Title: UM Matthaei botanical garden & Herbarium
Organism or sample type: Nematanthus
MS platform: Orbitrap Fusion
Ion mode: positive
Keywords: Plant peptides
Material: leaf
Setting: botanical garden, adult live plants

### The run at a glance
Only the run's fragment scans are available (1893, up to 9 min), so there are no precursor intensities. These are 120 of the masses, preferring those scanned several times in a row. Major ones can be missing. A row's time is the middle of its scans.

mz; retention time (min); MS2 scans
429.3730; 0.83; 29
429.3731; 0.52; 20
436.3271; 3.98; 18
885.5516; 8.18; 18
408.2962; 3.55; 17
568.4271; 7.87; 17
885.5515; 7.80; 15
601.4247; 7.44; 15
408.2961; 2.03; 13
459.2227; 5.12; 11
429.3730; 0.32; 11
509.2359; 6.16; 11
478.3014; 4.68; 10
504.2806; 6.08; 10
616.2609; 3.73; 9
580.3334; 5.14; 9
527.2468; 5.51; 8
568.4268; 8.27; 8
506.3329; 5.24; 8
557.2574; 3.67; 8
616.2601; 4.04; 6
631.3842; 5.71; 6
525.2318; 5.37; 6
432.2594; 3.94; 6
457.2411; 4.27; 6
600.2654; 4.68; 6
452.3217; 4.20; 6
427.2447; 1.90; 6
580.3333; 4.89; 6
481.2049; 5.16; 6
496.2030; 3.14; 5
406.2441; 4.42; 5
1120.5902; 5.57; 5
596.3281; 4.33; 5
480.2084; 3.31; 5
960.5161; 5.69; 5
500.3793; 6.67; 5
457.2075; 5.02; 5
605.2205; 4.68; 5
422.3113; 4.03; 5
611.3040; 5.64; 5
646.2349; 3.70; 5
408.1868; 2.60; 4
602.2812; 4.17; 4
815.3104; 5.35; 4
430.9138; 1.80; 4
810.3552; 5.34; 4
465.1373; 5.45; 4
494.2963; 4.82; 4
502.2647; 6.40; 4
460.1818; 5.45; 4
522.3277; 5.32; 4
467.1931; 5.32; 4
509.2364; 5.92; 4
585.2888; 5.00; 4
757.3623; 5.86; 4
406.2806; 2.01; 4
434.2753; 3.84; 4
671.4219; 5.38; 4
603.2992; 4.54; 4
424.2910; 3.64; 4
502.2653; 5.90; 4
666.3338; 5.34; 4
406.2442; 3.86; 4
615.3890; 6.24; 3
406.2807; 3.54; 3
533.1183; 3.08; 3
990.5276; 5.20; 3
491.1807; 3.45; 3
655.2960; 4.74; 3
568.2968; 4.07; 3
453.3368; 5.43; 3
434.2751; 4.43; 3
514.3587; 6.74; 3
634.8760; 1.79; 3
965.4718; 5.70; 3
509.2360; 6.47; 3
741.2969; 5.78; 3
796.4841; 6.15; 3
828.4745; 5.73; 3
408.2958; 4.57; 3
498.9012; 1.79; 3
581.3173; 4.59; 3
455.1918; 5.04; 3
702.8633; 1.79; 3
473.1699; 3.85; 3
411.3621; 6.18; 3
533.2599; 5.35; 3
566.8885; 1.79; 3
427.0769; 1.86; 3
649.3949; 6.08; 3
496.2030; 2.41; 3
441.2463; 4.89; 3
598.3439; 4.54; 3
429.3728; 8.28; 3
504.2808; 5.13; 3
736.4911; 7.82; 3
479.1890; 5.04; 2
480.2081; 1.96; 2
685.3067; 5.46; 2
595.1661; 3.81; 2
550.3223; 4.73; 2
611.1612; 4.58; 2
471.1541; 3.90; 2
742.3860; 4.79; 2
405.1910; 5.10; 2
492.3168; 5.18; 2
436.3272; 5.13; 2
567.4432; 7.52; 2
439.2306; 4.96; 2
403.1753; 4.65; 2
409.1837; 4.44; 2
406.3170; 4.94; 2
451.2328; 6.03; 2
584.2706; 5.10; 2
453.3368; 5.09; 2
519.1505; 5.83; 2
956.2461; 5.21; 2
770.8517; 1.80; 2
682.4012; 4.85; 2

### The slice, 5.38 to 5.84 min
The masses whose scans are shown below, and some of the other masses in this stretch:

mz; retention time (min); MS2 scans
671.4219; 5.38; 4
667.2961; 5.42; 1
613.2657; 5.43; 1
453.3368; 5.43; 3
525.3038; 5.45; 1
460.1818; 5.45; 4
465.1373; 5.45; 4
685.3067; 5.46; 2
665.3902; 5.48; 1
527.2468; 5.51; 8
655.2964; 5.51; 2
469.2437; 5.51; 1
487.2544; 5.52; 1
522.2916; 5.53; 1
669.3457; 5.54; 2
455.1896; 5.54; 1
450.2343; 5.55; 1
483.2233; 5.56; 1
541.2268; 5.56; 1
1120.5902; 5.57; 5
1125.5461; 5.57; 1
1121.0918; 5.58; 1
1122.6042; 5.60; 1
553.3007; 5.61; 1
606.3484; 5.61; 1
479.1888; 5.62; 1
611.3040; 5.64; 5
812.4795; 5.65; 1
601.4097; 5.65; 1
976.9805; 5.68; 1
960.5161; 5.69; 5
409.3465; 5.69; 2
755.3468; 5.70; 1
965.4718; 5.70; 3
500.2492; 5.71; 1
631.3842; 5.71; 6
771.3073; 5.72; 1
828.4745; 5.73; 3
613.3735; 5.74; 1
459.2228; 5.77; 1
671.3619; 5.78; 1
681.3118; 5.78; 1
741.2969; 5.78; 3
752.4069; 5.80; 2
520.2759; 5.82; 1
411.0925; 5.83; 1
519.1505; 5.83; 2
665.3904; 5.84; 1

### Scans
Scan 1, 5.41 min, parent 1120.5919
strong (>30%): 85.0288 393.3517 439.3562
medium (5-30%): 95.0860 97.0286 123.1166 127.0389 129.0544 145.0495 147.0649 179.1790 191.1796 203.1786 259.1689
Fragment formulas: 439.3562 C30H47O2+, 393.3517 C29H45+, 147.0649 C6H11O4+, 145.0495 C6H9O4+, 129.0544 C6H9O3+, 85.0288 C4H5O2+. Likely formula C54H86O23 ([M+NH4]+, ion C54H90NO23+). (p = 0.94). Likely class: Prenol lipids.
Chance of each structure for C54H86O23 [M+NH4]+:
- Cyaonoside A, CC1OC(OC2C(O)C(C(=O)O)OC(OC3CCC4(C)C(CCC5(C)C4CC=C4C6CC(C)(C)CCC6(C(=O)OC6OC(CO)C(O)C(O)C6O)CCC45C)C3(C)C)C2OC2OC(CO)C(O)C(O)C2O)C(O)C(O)C1O, p=0.21
- CC1OC(OC2C(OC3C(OC4CCC5(C)C(CCC6(C)C5CC=C5C7CC(C)(C)CCC7(C(=O)OC7OC(CO)C(O)C(O)C7O)CCC56C)C4(C)C)OC(C(=O)O)C(O)C3O)OC(CO)C(O)C2O)C(O)C(O)C1O, p=0.19
- CC1OC(OC2C(O)C(CO)OC(OC3C(OC4CCC5(C)C(CCC6(C)C5CC=C5C7CC(C)(C)CCC7(C(=O)OC7OC(CO)C(O)C(O)C7O)CCC56C)C4(C)C)OC(C(=O)O)C(O)C3O)C2O)C(O)C(O)C1O, p=0.09
- CC1OC(OC2C(CO)OC(OC(=O)C34CCC(C)(C)CC3C3=CCC5C6(C)CCC(OC7OC(C(=O)O)C(O)C(O)C7OC7OC(CO)C(O)C(O)C7O)C(C)(C)C6CCC5(C)C3(C)CC4)C(O)C2O)C(O)C(O)C1O, p=0.06
- something else, p=0.45

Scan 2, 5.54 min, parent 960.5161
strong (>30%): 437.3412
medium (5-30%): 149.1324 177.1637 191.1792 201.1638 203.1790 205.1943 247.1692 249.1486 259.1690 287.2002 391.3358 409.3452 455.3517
Fragment formulas: 455.3517 C30H47O3+, 437.3412 C30H45O2+, 191.1792 C14H23+. Likely CC1(C)CCC2(C(=O)OC3OC(CO)C(O)C(O)C3O)C(O)CC3(C)C(=CCC4C5(C)CCC(OC6OC(C(=O)O)C(OC7OCC(O)C(O)C7O)C(O)C6O)C(C)(C)C5CCC43C)C2C1 or a close isomer (C47H74O19, [M+NH4]+). (p = 0.86)

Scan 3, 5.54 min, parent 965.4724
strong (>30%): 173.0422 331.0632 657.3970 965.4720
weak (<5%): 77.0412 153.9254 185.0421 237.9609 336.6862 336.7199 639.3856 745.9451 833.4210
Elutes with scan 2, and together they fit one molecule, C47H74O19, as [M+NH4]+ there and [M+Na]+ here. From this scan alone: Assigned ions: 639.3856 C36H56NaO8+, 331.0632 C11H16NaO10+, 185.0421 C6H10NaO5+, 173.0422 C5H10NaO5+. Tentatively CC1(C)CCC2(C(=O)OC3OC(CO)C(O)C(O)C3O)CCC3(C)C(=CCC4C5(C)CCC(OC6OC(C(=O)O)C(O)C(OC7OCC(O)C(O)C7O)C6O)C(C)(CO)C5CCC43C)C2C1 or a related isomer (C47H74O19, [M+Na]+). (p = 0.52) Likely class: Prenol lipids.

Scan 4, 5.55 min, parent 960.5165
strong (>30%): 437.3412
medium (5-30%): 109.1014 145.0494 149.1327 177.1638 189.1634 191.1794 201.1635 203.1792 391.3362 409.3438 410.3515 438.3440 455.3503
Assigned ions: 455.3503 C30H47O3+, 437.3412 C30H45O2+. Tentatively CC1(C)CCC2(C(=O)O)CCC3(C)C(=CCC4C5(C)CCC(OC6OC(C(=O)O)C(O)C(O)C6OC6OC(CO)C(O)C(O)C6OC6OCC(O)C(O)C6O)C(C)(CO)C5CCC43C)C2C1 or a related isomer (C47H74O19, [M+NH4]+). (p = 0.51). Likely class: Prenol lipids.
Chance of each structure for C47H74O19 [M+NH4]+:
- CC1(C)CCC2(C(=O)O)CCC3(C)C(=CCC4C5(C)CCC(OC6OC(C(=O)O)C(O)C(O)C6OC6OC(CO)C(O)C(O)C6OC6OCC(O)C(O)C6O)C(C)(CO)C5CCC43C)C2C1, p=0.07
- gordonoside K, CC1(C)CCC2(C(=O)OC3OC(CO)C(O)C(O)C3O)C(O)CC3(C)C(=CCC4C5(C)CCC(OC6OC(C(=O)O)C(O)C(OC7OCC(O)C(O)C7O)C6O)C(C)(C)C5CCC43C)C2C1, p=0.03
- something else, p=0.90

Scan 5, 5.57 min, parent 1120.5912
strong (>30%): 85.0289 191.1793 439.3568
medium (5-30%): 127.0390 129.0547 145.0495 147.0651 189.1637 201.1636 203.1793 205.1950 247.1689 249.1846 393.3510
Assigned ions: 439.3568 C30H47O2+, 203.1793 C15H23+, 191.1793 C14H23+, 85.0289 C4H5O2+. Likely formula C54H86O23 ([M+NH4]+, ion C54H90NO23+). (p = 0.99). Likely class: Prenol lipids.
Chance of each structure for C54H86O23 [M+NH4]+:
- Cyaonoside A, CC1OC(OC2C(O)C(C(=O)O)OC(OC3CCC4(C)C(CCC5(C)C4CC=C4C6CC(C)(C)CCC6(C(=O)OC6OC(CO)C(O)C(O)C6O)CCC45C)C3(C)C)C2OC2OC(CO)C(O)C(O)C2O)C(O)C(O)C1O, p=0.21
- CC1OC(OC2C(OC3C(OC4CCC5(C)C(CCC6(C)C5CC=C5C7CC(C)(C)CCC7(C(=O)OC7OC(CO)C(O)C(O)C7O)CCC56C)C4(C)C)OC(C(=O)O)C(O)C3O)OC(CO)C(O)C2O)C(O)C(O)C1O, p=0.19
- CC1OC(OC2C(O)C(CO)OC(OC3C(OC4CCC5(C)C(CCC6(C)C5CC=C5C7CC(C)(C)CCC7(C(=O)OC7OC(CO)C(O)C(O)C7O)CCC56C)C4(C)C)OC(C(=O)O)C(O)C3O)C2O)C(O)C(O)C1O, p=0.09
- CC1OC(OC2C(CO)OC(OC(=O)C34CCC(C)(C)CC3C3=CCC5C6(C)CCC(OC7OC(C(=O)O)C(O)C(O)C7OC7OC(CO)C(O)C(O)C7O)C(C)(C)C6CCC5(C)C3(C)CC4)C(O)C2O)C(O)C(O)C1O, p=0.06
- something else, p=0.45

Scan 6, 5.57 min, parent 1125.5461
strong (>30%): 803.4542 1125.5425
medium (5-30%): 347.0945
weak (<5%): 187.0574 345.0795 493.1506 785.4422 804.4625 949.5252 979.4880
Comes out with scan 1, and the two masses fit one molecule, C54H86O23, as [M+NH4]+ there and [M+Na]+ here. Assigned product ions: 347.0945 C12H20NaO10+, 345.0795 C12H18NaO10+. Tentatively Glycoside st-j, CC1OC(OC2C(CO)OC(OCC3OC(OC(=O)C45CCC(C)(C)CC4C4=CCC6C7(C)CCC(OC8OC(C(=O)O)C(O)C(O)C8O)C(C)(C)C7CCC6(C)C4(C)CC5)C(O)C(O)C3O)C(O)C2O)C(O)C(O)C1O or a related isomer (C54H86O23, [M+Na]+). (p = 0.52) Likely class: Prenol lipids.

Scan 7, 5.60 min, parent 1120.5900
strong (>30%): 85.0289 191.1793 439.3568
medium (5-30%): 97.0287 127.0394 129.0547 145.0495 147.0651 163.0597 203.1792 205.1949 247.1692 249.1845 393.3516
Elutes with scan 6, and together they fit one molecule, C54H86O23, as [M+Na]+ there and [M+NH4]+ here. The ion is then C54H90NO23+.
Chance of each structure for C54H86O23 [M+NH4]+:
- Cyaonoside A, CC1OC(OC2C(O)C(C(=O)O)OC(OC3CCC4(C)C(CCC5(C)C4CC=C4C6CC(C)(C)CCC6(C(=O)OC6OC(CO)C(O)C(O)C6O)CCC45C)C3(C)C)C2OC2OC(CO)C(O)C(O)C2O)C(O)C(O)C1O, p=0.21
- CC1OC(OC2C(OC3C(OC4CCC5(C)C(CCC6(C)C5CC=C5C7CC(C)(C)CCC7(C(=O)OC7OC(CO)C(O)C(O)C7O)CCC56C)C4(C)C)OC(C(=O)O)C(O)C3O)OC(CO)C(O)C2O)C(O)C(O)C1O, p=0.19
- CC1OC(OC2C(O)C(CO)OC(OC3C(OC4CCC5(C)C(CCC6(C)C5CC=C5C7CC(C)(C)CCC7(C(=O)OC7OC(CO)C(O)C(O)C7O)CCC56C)C4(C)C)OC(C(=O)O)C(O)C3O)C2O)C(O)C(O)C1O, p=0.09
- CC1OC(OC2C(CO)OC(OC(=O)C34CCC(C)(C)CC3C3=CCC5C6(C)CCC(OC7OC(C(=O)O)C(O)C(O)C7OC7OC(CO)C(O)C(O)C7O)C(C)(C)C6CCC5(C)C3(C)CC4)C(O)C2O)C(O)C(O)C1O, p=0.06
- something else, p=0.45

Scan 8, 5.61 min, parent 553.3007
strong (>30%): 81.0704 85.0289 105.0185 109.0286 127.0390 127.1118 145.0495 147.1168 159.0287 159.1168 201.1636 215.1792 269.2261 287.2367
Ion formula C29H45O10+; adduct and structure open. (p = 0.98).
Chance of each structure:
- C=CC1(C)CCC2C(=CCC3C(C)(COC4OC(COC(=O)CC(=O)O)C(O)C(O)C4O)C(O)CCC23C)C1 as [M+H]+ (in silico), p=0.05
- C=C1C(OC2OC(CO)C(O)C(O)C2O)CC2C(C)(C)C(O)CCC2(C)C1CCC(C)=CCOC(=O)CC(=O)O as [M+H-H2O]+, p=0.04
- C=C1C(OC2OC(COC(=O)CC(=O)O)C(O)C(O)C2O)CC2C(C)(C)C(O)CCC2(C)C1CCC(C)=CCO as [M+H-H2O]+, p=0.04
- something else, p=0.87

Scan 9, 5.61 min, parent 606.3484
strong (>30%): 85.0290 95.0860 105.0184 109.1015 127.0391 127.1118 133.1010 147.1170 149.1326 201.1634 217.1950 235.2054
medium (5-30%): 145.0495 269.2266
Peaks explained: 235.2054 C16H27O+, 217.1950 C16H25+, 127.1118 C8H15O+. Likely formula C29H48O12 ([M+NH4]+, ion C29H52NO12+). (p = 0.97) Likely class: Prenol lipids.

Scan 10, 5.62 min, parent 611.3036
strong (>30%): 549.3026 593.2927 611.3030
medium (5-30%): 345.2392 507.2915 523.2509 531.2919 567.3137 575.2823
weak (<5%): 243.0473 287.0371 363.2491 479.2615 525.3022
Elutes with scan 9, and the two masses fit one molecule, C29H48O12, as [M+NH4]+ there and [M+Na]+ here. That would make the ion C29H48NaO12+.

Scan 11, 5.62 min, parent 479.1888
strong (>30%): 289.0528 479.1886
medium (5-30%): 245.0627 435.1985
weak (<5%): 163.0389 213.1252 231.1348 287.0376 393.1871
Fragment formulas: 435.1985 C21H32NaO8+, 289.0528 C9H14NaO9+, 245.0627 C8H14NaO7+. Likely formula C22H32O10 ([M+Na]+, ion C22H32NaO10+). (p = 0.99).
Chance of each structure for C22H32O10 [M+Na]+:
- CC1=CC(=O)CC(C)(C)C1C=CC(C)OC1OC(COC(=O)CC(=O)O)C(O)C(O)C1O (in silico), p=0.16
- CC(=O)C=CC1C(C)=CC(OC2OC(COC(=O)CC(=O)O)C(O)C(O)C2O)CC1(C)C (in silico), p=0.03
- something else, p=0.81

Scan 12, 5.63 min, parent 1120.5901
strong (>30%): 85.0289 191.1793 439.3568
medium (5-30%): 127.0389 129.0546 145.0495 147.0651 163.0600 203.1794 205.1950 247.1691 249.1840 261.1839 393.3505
Appears at about the same time as scan 6, and together they fit one molecule, C54H86O23, as [M+Na]+ there and [M+NH4]+ here. The ion is then C54H90NO23+.
Chance of each structure for C54H86O23 [M+NH4]+:
- Cyaonoside A, CC1OC(OC2C(O)C(C(=O)O)OC(OC3CCC4(C)C(CCC5(C)C4CC=C4C6CC(C)(C)CCC6(C(=O)OC6OC(CO)C(O)C(O)C6O)CCC45C)C3(C)C)C2OC2OC(CO)C(O)C(O)C2O)C(O)C(O)C1O, p=0.21
- CC1OC(OC2C(OC3C(OC4CCC5(C)C(CCC6(C)C5CC=C5C7CC(C)(C)CCC7(C(=O)OC7OC(CO)C(O)C(O)C7O)CCC56C)C4(C)C)OC(C(=O)O)C(O)C3O)OC(CO)C(O)C2O)C(O)C(O)C1O, p=0.19
- CC1OC(OC2C(O)C(CO)OC(OC3C(OC4CCC5(C)C(CCC6(C)C5CC=C5C7CC(C)(C)CCC7(C(=O)OC7OC(CO)C(O)C(O)C7O)CCC56C)C4(C)C)OC(C(=O)O)C(O)C3O)C2O)C(O)C(O)C1O, p=0.09
- CC1OC(OC2C(CO)OC(OC(=O)C34CCC(C)(C)CC3C3=CCC5C6(C)CCC(OC7OC(C(=O)O)C(O)C(O)C7OC7OC(CO)C(O)C(O)C7O)C(C)(C)C6CCC5(C)C3(C)CC4)C(O)C2O)C(O)C(O)C1O, p=0.06
- something else, p=0.45

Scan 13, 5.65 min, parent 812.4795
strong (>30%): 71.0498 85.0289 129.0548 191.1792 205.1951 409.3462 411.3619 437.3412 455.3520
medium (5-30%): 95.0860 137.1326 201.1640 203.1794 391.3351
Fragments: 455.3520 C30H47O3+, 437.3412 C30H45O2+, 409.3462 C29H45O+, 191.1792 C14H23+, 129.0548 C6H9O3+, 85.0289 C4H5O2+. Likely formula C42H66O14 ([M+NH4]+, ion C42H70NO14+). (p = 0.99)

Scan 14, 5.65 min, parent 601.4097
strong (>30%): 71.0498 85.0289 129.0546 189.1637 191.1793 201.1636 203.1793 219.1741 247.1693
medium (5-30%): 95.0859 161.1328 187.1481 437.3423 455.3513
Assigned product ions: 247.1693 C16H23O2+, 201.1636 C15H21+, 191.1793 C14H23+, 85.0289 C4H5O2+. Ion formula C36H57O7+; adduct and structure open. (p = 1.00) Likely class: Prenol lipids.

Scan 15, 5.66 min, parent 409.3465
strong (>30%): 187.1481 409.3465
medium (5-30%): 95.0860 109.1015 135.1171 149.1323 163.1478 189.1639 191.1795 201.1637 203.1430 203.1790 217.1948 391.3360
Assigned ions: 391.3360 C29H43+, 203.1430 C14H19O+, 201.1637 C15H21+, 191.1795 C14H23+, 187.1481 C14H19+, 95.0860 C7H11+. Ion formula C29H45O+; adduct and structure open. Possibly formed in the source. (p = 1.00)

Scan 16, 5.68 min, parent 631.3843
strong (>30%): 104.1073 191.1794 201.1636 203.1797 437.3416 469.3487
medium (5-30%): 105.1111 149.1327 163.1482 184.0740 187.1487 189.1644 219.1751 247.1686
Assigned ions: 437.3416 C30H45O2+, 203.1797 C15H23+, 201.1636 C15H21+, 191.1794 C14H23+. Ion formula probably C36H55O9+. (p = 0.85)

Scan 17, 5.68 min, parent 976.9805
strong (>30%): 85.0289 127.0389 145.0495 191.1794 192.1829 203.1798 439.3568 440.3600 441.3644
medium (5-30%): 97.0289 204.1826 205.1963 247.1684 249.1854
By mass alone: 127.0389 C6H7O3+, 97.0289 C5H5O2+, 85.0289 C4H5O2+. No confident formula. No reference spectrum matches.

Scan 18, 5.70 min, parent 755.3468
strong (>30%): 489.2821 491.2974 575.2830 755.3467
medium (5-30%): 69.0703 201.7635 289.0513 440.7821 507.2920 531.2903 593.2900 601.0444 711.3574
Fragments: 711.3574 C34H56NaO14+, 575.2830 C29H44NaO10+, 507.2920 C26H44NaO8+, 491.2974 C26H44NaO7+, 489.2821 C26H42NaO7+, 69.0703 C5H9+. Likely formula C35H56O16 ([M+Na]+, ion C35H56NaO16+). (p = 0.94). Likely class: Prenol lipids.
Chance of each structure for C35H56O16 [M+Na]+:
- C=CC(C)(CCC=C(C)CCC=C(C)C(O)CC=C(C)COC1OC(CO)C(O)C(O)C1O)OC1OC(COC(=O)CC(=O)O)C(O)C(O)C1O, p=0.39
- something else, p=0.61

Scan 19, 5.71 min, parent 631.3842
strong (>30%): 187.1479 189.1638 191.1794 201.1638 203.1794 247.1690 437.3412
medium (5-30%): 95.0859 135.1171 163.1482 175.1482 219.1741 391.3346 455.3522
Mass differences fit C6H8O6 to 455.3522. Tentatively CC1(C)CC(O)C2(C(=O)O)CCC3(C)C(=CCC4C5(C)CCC(OC6OC(C(=O)O)C(O)C(O)C6O)C(C)(C)C5CCC43C)C2C1 or a related isomer (C36H56O10, [M+H-H2O]+). (p = 0.51)

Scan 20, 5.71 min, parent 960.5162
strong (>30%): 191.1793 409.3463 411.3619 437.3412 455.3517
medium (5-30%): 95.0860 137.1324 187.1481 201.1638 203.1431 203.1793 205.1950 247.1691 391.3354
Fragment formulas: 455.3517 C30H47O3+, 437.3412 C30H45O2+, 409.3463 C29H45O+, 191.1793 C14H23+. Likely CC1(C)CCC2(C(=O)OC3OC(CO)C(O)C(O)C3O)C(O)CC3(C)C(=CCC4C5(C)CCC(OC6OC(C(=O)O)C(OC7OCC(O)C(O)C7O)C(O)C6O)C(C)(C)C5CCC43C)C2C1 or a close isomer (C47H74O19, [M+NH4]+). (p = 0.89)

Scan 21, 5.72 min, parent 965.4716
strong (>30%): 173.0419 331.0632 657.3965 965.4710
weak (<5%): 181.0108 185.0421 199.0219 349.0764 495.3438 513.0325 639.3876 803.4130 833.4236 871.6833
Comes out with scan 2, and together they fit one molecule, C47H74O19, as [M+NH4]+ there and [M+Na]+ here. Without that clue: Peaks explained: 657.3965 C36H58NaO9+, 331.0632 C11H16NaO10+, 173.0419 C5H10NaO5+. Tentatively CC1(C)CCC2(C(=O)OC3OC(CO)C(O)C(O)C3O)CCC3(C)C(=CCC4C5(C)CCC(OC6OC(C(=O)O)C(O)C(OC7OCC(O)C(O)C7O)C6O)C(C)(CO)C5CCC43C)C2C1 or a related isomer (C47H74O19, [M+Na]+). (p = 0.52) Likely class: Prenol lipids.

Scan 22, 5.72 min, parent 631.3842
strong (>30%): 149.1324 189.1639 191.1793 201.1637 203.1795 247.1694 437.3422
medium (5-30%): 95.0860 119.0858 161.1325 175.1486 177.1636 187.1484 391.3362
Fragment formulas: 437.3422 C30H45O2+, 247.1694 C16H23O2+, 203.1795 C15H23+, 201.1637 C15H21+, 191.1793 C14H23+, 189.1639 C14H21+. Tentatively CC1(C)CCC2(C(=O)O)CCC3(C)C(=CCC4C5(C)CCC(OC6OC(C(=O)O)C(O)C(O)C6O)C(C)(CO)C5CCC43C)C2C1 or a related isomer (C36H56O10, [M+H-H2O]+). (p = 0.58).
Chance of each structure for C36H56O10 [M+H-H2O]+:
- CC1(C)CCC2(C(=O)O)CCC3(C)C(=CCC4C5(C)CCC(OC6OC(C(=O)O)C(O)C(O)C6O)C(C)(CO)C5CCC43C)C2C1, p=0.27
- something else, p=0.73

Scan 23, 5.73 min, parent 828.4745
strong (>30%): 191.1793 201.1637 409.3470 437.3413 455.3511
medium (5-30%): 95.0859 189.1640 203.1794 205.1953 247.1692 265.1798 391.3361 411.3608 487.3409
Fragment formulas: 455.3511 C30H47O3+, 437.3413 C30H45O2+, 201.1637 C15H21+, 191.1793 C14H23+. Tentatively CC1(C)CCC2(C(=O)OC3OC(CO)C(O)C(O)C3O)CCC3(C)C(=CCC4C5(C)CCC(OC6OC(C(=O)O)C(O)C(O)C6O)C(C)(C)C5CCC43C)C2C1O or a related isomer (C42H66O15, [M+NH4]+). (p = 0.52) Likely class: Prenol lipids.

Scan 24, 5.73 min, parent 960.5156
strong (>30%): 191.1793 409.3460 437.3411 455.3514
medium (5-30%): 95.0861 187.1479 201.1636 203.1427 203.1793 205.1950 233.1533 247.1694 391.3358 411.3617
Fragments: 455.3514 C30H47O3+, 437.3411 C30H45O2+, 409.3460 C29H45O+, 191.1793 C14H23+. Likely CC1(C)CCC2(C(=O)OC3OC(CO)C(O)C(O)C3O)C(O)CC3(C)C(=CCC4C5(C)CCC(OC6OC(C(=O)O)C(OC7OCC(O)C(O)C7O)C(O)C6O)C(C)(C)C5CCC43C)C2C1 or a close isomer (C47H74O19, [M+NH4]+). (p = 0.89)

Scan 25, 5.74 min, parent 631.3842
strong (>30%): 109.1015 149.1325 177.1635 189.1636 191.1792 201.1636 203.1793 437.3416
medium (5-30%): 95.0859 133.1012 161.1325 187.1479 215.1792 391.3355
Fragment formulas: 437.3416 C30H45O2+, 203.1793 C15H23+, 201.1636 C15H21+, 189.1636 C14H21+. Tentatively CC1(C)CCC2(C(=O)O)CCC3(C)C(=CCC4C5(C)CCC(OC6OC(C(=O)O)C(O)C(O)C6O)C(C)(CO)C5CCC43C)C2C1 or a related isomer (C36H56O10, [M+H-H2O]+). (p = 0.58).
Chance of each structure for C36H56O10 [M+H-H2O]+:
- CC1(C)CCC2(C(=O)O)CCC3(C)C(=CCC4C5(C)CCC(OC6OC(C(=O)O)C(O)C(O)C6O)C(C)(CO)C5CCC43C)C2C1, p=0.27
- something else, p=0.73

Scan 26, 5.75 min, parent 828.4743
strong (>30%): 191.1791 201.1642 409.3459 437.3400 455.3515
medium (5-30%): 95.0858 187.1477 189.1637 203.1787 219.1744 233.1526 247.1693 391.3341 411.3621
Peaks explained: 455.3515 C30H47O3+, 437.3400 C30H45O2+, 409.3459 C29H45O+, 191.1791 C14H23+. Tentatively CC1(C)CCC2(C(=O)OC3OC(CO)C(O)C(O)C3O)CCC3(C)C(=CCC4C5(C)CCC(OC6OC(C(=O)O)C(O)C(O)C6O)C(C)(C)C5CCC43C)C2C1O or a related isomer (C42H66O15, [M+NH4]+). (p = 0.52) Likely class: Prenol lipids.

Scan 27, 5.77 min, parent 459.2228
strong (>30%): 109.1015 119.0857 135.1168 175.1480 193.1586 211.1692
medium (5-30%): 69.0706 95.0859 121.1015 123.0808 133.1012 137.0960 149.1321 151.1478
Mass differences fit C12H20O10 to 135.1168. Fragments: 193.1586 C13H21O+, 135.1168 C10H15+. Tentatively CC1=CC(=O)CC(C)(C)C1CCC(C)OC1OC(COC(=O)CC(=O)O)C(O)C(O)C1O or a related isomer (C22H34O10, [M+H]+). (p = 0.70) Likely class: Fatty Acyls.

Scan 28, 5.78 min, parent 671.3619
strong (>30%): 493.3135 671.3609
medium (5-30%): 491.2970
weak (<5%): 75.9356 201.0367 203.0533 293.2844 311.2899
Mass differences fit C6H12O6 to 491.2970. Candidate ion formulas, none certain: C32H56NaO13+ 0.63; C38H55O8S+ 0.25. Top candidate: [M+Na]+ of C32H56O13. Under C32H56NaO13+: assigned product ions: 493.3135 C26H46NaO7+, 491.2970 C26H44NaO7+. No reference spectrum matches.

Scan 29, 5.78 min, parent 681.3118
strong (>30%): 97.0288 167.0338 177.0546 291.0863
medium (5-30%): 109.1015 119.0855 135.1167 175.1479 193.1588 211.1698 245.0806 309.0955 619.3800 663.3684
Fragment formulas: 177.0546 C10H9O3+, 167.0338 C8H7O4+, 97.0288 C5H5O2+. Likely formula C34H48O14 ([M+H]+, ion C34H49O14+). (p = 0.73)

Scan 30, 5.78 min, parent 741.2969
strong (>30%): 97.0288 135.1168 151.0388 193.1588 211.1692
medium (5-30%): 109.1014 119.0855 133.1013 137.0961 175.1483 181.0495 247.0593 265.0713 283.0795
Candidate ion formulas, none certain: C35H49O17+ 0.87. Top candidate: [M+H]+ of C35H48O17. Under C35H49O17+: fragments: 211.1692 C13H23O2+, 193.1588 C13H21O+, 151.0388 C8H7O3+, 97.0288 C5H5O2+. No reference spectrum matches.

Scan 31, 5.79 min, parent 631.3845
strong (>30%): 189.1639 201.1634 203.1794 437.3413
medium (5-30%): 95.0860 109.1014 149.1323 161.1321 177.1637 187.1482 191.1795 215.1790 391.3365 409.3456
Peaks explained: 437.3413 C30H45O2+, 409.3456 C29H45O+, 203.1794 C15H23+, 201.1634 C15H21+, 189.1639 C14H21+, 149.1323 C11H17+. Tentatively CC1(C)CCC2(C(=O)O)CCC3(C)C(=CCC4C5(C)CCC(OC6OC(C(=O)O)C(O)C(O)C6O)C(C)(CO)C5CCC43C)C2C1 or a related isomer (C36H56O10, [M+H-H2O]+). (p = 0.58).
Chance of each structure for C36H56O10 [M+H-H2O]+:
- CC1(C)CCC2(C(=O)O)CCC3(C)C(=CCC4C5(C)CCC(OC6OC(C(=O)O)C(O)C(O)C6O)C(C)(CO)C5CCC43C)C2C1, p=0.27
- something else, p=0.73

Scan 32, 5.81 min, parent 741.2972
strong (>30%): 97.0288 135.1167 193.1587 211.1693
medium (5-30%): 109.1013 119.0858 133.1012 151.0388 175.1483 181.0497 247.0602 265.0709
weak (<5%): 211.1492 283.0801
Candidate ion formulas, none certain: C35H49O17+ 0.86. Top candidate: [M+H]+ of C35H48O17. Under C35H49O17+: peaks explained: 211.1693 C13H23O2+, 193.1587 C13H21O+, 135.1167 C10H15+, 97.0288 C5H5O2+. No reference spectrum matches.

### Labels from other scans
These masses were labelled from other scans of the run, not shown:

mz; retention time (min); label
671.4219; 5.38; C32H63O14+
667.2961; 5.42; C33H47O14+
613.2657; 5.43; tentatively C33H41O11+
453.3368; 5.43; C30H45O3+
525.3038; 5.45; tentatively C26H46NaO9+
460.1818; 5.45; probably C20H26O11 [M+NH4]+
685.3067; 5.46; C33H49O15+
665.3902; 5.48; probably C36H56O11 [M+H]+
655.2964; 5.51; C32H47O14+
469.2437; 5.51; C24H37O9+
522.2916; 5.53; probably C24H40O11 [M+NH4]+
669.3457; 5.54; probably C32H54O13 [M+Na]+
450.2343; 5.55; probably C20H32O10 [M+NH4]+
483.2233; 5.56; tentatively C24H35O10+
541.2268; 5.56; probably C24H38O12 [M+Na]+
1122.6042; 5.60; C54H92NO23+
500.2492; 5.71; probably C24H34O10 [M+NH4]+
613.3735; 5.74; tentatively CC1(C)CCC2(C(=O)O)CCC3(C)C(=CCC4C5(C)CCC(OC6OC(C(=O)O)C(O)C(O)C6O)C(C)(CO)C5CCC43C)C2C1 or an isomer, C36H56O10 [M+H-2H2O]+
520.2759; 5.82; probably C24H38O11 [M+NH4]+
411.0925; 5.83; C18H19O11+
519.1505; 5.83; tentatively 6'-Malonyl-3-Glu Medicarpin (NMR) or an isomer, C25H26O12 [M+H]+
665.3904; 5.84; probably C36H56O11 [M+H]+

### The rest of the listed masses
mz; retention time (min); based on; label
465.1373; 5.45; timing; probably [M+Na]+ of the molecule that gives 460.1818 (C20H26O11)
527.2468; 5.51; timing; probably [M+Na]+ of the molecule that gives 522.2916 (C24H40O11)
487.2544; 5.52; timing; probably [M+H-H2O]+ of the molecule that gives 522.2916 (C24H40O11)
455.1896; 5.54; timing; probably [M+Na]+ of the molecule that gives 450.2343 (C20H32O10)
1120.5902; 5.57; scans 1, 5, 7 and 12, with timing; probably [M+NH4]+ of the molecule that gives 1125.5461 (tentatively Glycoside st-j or an isomer)
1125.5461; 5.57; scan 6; tentatively Glycoside st-j or an isomer, C54H86O23 [M+Na]+
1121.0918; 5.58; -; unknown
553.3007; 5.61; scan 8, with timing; probably [M+H-2H2O]+ of the molecule that gives 606.3484 (C29H48O12)
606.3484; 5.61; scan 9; probably C29H48O12 [M+NH4]+
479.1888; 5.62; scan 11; probably C22H32O10 [M+Na]+
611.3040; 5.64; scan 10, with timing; probably [M+Na]+ of the molecule that gives 606.3484 (C29H48O12)
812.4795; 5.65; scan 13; probably C42H66O14 [M+NH4]+
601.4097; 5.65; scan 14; C36H57O7+
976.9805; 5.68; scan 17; unknown
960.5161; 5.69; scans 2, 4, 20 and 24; likely CC1(C)CCC2(C(=O)OC3OC(CO)C(O)C(O)C3O)C(O)CC3(C)C(=CCC4C5(C)CCC(OC6OC(C(=O)O)C(OC7OCC(O)C(O)C7O)C(O)C6O)C(C)(C)C5CCC43C)C2C1 or an isomer, C47H74O19 [M+NH4]+
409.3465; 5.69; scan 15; C29H45O+
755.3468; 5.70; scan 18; probably C35H56O16 [M+Na]+
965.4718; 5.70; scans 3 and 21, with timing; tentatively CC1(C)CCC2(C(=O)OC3OC(CO)C(O)C(O)C3O)CCC3(C)C(=CCC4C5(C)CCC(OC6OC(C(=O)O)C(O)C(OC7OCC(O)C(O)C7O)C6O)C(C)(CO)C5CCC43C)C2C1 or an isomer, C47H74O19 [M+Na]+, though it may just be [M+Na]+ of the molecule that gives 960.5161 (C47H74O19)
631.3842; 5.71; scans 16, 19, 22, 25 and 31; tentatively CC1(C)CC(O)C2(C(=O)O)CCC3(C)C(=CCC4C5(C)CCC(OC6OC(C(=O)O)C(O)C(O)C6O)C(C)(C)C5CCC43C)C2C1 or an isomer, C36H56O10 [M+H-H2O]+
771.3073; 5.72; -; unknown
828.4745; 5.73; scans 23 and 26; tentatively CC1(C)CCC2(C(=O)OC3OC(CO)C(O)C(O)C3O)CCC3(C)C(=CCC4C5(C)CCC(OC6OC(C(=O)O)C(O)C(O)C6O)C(C)(C)C5CCC43C)C2C1O or an isomer, C42H66O15 [M+NH4]+
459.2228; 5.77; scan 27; tentatively CC1=CC(=O)CC(C)(C)C1CCC(C)OC1OC(COC(=O)CC(=O)O)C(O)C(O)C1O or an isomer, C22H34O10 [M+H]+
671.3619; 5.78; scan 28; unknown
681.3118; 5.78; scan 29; probably C34H48O14 [M+H]+
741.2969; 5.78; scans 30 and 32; unknown
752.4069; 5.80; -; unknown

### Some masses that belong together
- At 5.45 min, 2 masses probably come from one molecule, C20H26O11: 460.1818 [M+NH4]+ and 465.1373 [M+Na]+.
- At 5.53 min, 3 masses probably come from one molecule, C24H40O11: 522.2916 [M+NH4]+, 527.2468 [M+Na]+ and 487.2544 [M+H-H2O]+.
- At 5.55 min, 2 masses probably come from one molecule, C20H32O10: 450.2343 [M+NH4]+ and 455.1896 [M+Na]+.
- At 5.57 min, 2 masses probably come from one molecule, tentatively Glycoside st-j or an isomer (C54H86O23): 1125.5461 [M+Na]+ and 1120.5902 [M+NH4]+.
- At 5.61 min, 3 masses probably come from one molecule, C29H48O12: 606.3484 [M+NH4]+, 611.3040 [M+Na]+ and 553.3007 [M+H-2H2O]+.